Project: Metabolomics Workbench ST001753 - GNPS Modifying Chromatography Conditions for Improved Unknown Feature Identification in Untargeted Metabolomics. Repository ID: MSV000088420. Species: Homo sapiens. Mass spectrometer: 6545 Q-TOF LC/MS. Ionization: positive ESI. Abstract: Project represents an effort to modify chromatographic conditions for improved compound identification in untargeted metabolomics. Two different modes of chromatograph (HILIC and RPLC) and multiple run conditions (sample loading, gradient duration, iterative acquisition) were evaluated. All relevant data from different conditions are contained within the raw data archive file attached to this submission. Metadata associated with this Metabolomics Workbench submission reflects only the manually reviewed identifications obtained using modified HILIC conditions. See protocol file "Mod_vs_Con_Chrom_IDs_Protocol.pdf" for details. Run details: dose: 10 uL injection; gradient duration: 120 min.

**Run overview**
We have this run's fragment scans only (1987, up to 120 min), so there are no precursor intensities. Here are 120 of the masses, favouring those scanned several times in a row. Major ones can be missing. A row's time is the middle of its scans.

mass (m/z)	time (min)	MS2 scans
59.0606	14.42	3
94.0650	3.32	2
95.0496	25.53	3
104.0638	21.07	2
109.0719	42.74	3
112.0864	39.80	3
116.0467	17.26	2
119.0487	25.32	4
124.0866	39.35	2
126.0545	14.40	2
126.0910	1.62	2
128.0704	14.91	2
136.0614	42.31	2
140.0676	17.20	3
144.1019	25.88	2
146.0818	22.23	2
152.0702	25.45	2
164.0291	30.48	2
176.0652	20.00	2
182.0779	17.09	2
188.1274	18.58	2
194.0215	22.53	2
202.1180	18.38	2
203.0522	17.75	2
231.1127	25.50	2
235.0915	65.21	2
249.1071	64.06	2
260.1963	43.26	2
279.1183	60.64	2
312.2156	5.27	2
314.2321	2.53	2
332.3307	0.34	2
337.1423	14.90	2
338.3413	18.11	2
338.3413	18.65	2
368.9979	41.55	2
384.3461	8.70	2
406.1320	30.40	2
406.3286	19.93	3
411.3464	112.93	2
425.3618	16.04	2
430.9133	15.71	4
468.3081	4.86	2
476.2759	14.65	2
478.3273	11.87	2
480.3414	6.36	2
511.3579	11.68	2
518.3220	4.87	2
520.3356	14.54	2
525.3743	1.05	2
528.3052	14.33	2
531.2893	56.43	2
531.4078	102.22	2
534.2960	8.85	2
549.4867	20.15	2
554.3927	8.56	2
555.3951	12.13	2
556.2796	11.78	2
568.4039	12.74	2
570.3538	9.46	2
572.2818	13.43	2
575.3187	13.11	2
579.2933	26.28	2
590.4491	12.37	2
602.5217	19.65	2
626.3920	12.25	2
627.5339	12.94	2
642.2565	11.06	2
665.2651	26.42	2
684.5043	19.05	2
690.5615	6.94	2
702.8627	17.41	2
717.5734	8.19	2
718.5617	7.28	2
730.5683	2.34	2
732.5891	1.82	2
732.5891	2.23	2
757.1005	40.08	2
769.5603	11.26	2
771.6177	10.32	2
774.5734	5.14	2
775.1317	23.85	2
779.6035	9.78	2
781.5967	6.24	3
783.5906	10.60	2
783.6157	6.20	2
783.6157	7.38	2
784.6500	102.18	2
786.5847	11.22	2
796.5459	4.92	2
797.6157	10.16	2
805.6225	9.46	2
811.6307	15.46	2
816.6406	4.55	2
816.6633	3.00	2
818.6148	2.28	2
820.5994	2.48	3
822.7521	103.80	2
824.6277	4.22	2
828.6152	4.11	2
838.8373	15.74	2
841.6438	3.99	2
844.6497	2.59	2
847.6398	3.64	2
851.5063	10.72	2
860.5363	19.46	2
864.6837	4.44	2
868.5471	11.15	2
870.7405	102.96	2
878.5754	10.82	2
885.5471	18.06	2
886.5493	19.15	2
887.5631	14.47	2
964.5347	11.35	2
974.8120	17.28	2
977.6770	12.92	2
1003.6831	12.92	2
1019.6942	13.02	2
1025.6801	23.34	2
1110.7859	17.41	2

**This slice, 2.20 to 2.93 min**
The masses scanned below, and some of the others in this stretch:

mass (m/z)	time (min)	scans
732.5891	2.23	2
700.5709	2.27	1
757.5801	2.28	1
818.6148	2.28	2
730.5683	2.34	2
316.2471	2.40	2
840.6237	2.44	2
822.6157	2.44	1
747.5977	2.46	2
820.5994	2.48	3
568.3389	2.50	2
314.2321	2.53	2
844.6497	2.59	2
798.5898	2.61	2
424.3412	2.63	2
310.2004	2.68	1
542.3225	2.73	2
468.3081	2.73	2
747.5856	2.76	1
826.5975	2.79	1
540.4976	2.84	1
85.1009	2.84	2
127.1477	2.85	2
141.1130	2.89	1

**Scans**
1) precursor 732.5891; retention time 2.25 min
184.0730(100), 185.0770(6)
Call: C41H83NO7P+; most likely C41H82NO7P as [M+H]+. No structure assigned. Estimated probability 0.99.
Fragment ions:
184.0730: C5H15NO4P+

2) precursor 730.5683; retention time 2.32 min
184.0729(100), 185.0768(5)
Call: Ion formula C41H81NO7P+; adduct and structure open. Estimated probability 0.91. Class: Glycerophospholipids.
Fragment ions:
184.0729: C5H15NO4P+

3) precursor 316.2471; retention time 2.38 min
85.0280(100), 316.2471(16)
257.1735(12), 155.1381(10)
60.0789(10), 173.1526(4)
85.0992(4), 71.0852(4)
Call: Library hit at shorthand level: CAR 10:0 | C17H33NO4 | [M+H]+.
Fragment ions:
71.0852: C5H11+
85.0280: C4H5O2+
257.1735: C14H25O4+ (C3H9N lost)
316.2471: precursor

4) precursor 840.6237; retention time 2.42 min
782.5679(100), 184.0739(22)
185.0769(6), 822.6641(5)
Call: Best ion formula, uncertain: C47H88N2O8P+.

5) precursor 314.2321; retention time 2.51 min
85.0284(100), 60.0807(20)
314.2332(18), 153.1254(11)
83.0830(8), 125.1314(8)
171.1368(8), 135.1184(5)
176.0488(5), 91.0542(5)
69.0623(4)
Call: acylcarnitine; CAR 10:1; C17H31NO4; [M+H]+. Double-bond position and branching are not determined.
Fragment ions:
60.0807: C3H10N+
85.0284: C4H5O2+
91.0542: C7H7+
125.1314: C9H17+
171.1368: C10H19O2+
314.2332: precursor

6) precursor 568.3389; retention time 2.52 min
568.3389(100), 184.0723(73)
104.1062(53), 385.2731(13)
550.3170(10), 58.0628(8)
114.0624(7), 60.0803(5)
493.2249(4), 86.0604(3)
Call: LPC 22:6, C30H50NO7P, [M+H]+; lysophosphatidylcholine by its class-specific fragments. The chain is known only by its carbons and double bonds.
Fragment ions:
60.0803: C3H10N+
86.0604: C4H8NO+
104.1062: C5H14NO+
184.0723: C5H15NO4P+
568.3389: precursor

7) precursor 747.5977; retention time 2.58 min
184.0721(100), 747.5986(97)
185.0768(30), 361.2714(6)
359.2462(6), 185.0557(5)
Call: Best ion formula, uncertain: C41H84N2O7P+. This ion alone may not settle the call. Estimated probability 0.50.
Fragment ions:
184.0721: C5H15NO4P+
185.0557: C7H9N2O4+
747.5986: precursor

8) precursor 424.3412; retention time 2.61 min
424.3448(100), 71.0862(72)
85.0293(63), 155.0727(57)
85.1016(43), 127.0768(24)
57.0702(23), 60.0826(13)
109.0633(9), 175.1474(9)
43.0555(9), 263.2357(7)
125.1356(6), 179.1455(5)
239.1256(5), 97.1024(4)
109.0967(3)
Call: Ion formula C25H46NO4+; adduct and structure open. Estimated probability 0.93.
Fragment ions:
57.0702: C4H9+
71.0862: C5H11+
85.0293: C4H5O2+
85.1016: C6H13+
155.0727: C11H9N+•
175.1474: C13H19+
263.2357: C18H31O+
424.3448: precursor

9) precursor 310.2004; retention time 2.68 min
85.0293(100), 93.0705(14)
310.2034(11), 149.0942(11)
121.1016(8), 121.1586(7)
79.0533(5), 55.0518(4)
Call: Ion formula C17H28NO4+; adduct and structure open. Estimated probability 0.96. Class: Fatty Acyls. This scan alone may not settle the call.
Fragment ions:
79.0533: C6H7+
85.0293: C4H5O2+
93.0705: C7H9+
121.1016: C9H13+
310.2034: precursor

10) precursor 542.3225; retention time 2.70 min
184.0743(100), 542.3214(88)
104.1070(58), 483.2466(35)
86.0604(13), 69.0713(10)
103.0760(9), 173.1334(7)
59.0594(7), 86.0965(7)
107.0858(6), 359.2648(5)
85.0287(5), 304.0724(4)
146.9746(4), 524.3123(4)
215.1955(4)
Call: A weak lead: LPC 20:5, C28H48NO7P, [M+H]+. Estimated probability 0.64.
Fragment ions:
85.0287: C4H5O2+
86.0604: C4H8NO+
86.0965: C5H12N+
103.0760: C5H11O2+
104.1070: C5H14NO+
107.0858: C8H11+
173.1334: C13H17+
184.0743: C5H15NO4P+
524.3123: C28H47NO6P+ (H2O lost)
542.3214: precursor

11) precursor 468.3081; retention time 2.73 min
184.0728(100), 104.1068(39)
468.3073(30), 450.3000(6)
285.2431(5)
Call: Fragments are those of a lysophosphatidylcholine. Mass fits LPC 14:0, C22H46NO7P, as [M+H]+.
Fragment ions:
104.1068: C5H14NO+
184.0728: C5H15NO4P+
285.2431: C17H33O3+
450.3000: C22H45NO6P+ (H2O lost)
468.3073: precursor

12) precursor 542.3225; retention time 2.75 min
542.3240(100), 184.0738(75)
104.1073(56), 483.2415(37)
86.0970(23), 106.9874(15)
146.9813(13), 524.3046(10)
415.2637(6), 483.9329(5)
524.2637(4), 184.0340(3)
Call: Probably LPC 20:5, C28H48NO7P, as [M+H]+. Estimated probability 0.76.
Fragment ions:
86.0970: C5H12N+
104.1073: C5H14NO+
184.0738: C5H15NO4P+
542.3240: precursor

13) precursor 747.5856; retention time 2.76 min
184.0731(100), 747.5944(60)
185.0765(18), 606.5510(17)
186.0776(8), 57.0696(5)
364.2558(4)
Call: A weak lead: SM 36:2;O3, C41H81N2O7P, [M+H]+. What was isolated is the M+2 isotope of that ion. Estimated probability 0.56.

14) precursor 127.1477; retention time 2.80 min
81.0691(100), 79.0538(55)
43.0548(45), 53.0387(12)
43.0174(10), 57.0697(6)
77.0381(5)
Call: Ion formula C9H19+; adduct and structure open. Much of the strong signal is not assigned to this ion.

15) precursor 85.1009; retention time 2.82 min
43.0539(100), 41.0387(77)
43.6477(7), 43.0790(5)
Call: Ion formula C6H13+; adduct and structure open. Estimated probability 0.92.
Fragment ions:
41.0387: C3H5+ (C3H8 lost)
43.0539: C3H7+ (C3H6 lost)

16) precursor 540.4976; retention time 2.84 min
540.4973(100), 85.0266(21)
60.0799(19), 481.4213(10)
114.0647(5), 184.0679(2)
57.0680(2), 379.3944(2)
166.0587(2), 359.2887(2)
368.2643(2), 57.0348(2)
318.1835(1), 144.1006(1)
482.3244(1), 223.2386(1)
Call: Ion formula C33H66NO4+; adduct and structure open. This scan alone may not settle the call.

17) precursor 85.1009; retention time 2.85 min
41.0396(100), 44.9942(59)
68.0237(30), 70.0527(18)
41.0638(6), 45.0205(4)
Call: Ion formula C6H13+; adduct and structure open. Much of the strong signal is not assigned to this ion.

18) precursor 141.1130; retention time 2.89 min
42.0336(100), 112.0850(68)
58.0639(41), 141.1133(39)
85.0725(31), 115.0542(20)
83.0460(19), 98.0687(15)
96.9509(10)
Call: Best ion formula, uncertain: C6H13N4+. This ion alone may not settle the call.

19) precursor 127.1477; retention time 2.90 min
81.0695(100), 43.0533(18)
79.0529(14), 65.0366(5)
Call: Best ion formula, uncertain: C9H19+. The call may need more than this one scan. Much of the strong signal is not assigned to this ion.

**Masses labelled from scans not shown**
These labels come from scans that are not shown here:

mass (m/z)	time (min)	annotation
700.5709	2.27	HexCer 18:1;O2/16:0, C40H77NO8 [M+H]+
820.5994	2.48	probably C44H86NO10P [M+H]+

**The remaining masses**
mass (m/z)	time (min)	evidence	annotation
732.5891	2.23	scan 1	probably C41H82NO7P [M+H]+
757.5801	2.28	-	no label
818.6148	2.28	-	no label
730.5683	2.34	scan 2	C41H81NO7P+
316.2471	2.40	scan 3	putatively CAR 10:0, C17H33NO4 [M+H]+
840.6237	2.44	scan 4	perhaps an isotope peak of C47H88N2O8P+
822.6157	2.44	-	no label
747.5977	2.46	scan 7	tentatively C41H84N2O7P+
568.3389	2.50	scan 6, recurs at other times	LPC 22:6, C30H50NO7P [M+H]+ (perhaps background, or a peak's tail)
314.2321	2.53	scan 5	CAR 10:1, C17H31NO4 [M+H]+
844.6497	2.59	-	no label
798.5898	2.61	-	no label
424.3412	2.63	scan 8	C25H46NO4+
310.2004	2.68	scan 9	probably C17H28NO4+
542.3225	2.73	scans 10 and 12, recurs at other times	likely LPC 20:5, C28H48NO7P [M+H]+ (perhaps background, or a peak's tail)
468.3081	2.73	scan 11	LPC 14:0, C22H46NO7P [M+H]+
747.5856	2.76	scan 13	perhaps an isotope peak of C41H82N2O7P+
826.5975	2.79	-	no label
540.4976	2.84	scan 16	probably C33H66NO4+
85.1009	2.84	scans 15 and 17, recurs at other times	C6H13+ (perhaps background, or a peak's tail)
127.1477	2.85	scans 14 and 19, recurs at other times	probably C9H19+ (the spectrum may be mixed) (perhaps background, or a peak's tail)
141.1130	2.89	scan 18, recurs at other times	tentatively C6H13N4+ (perhaps background, or a peak's tail)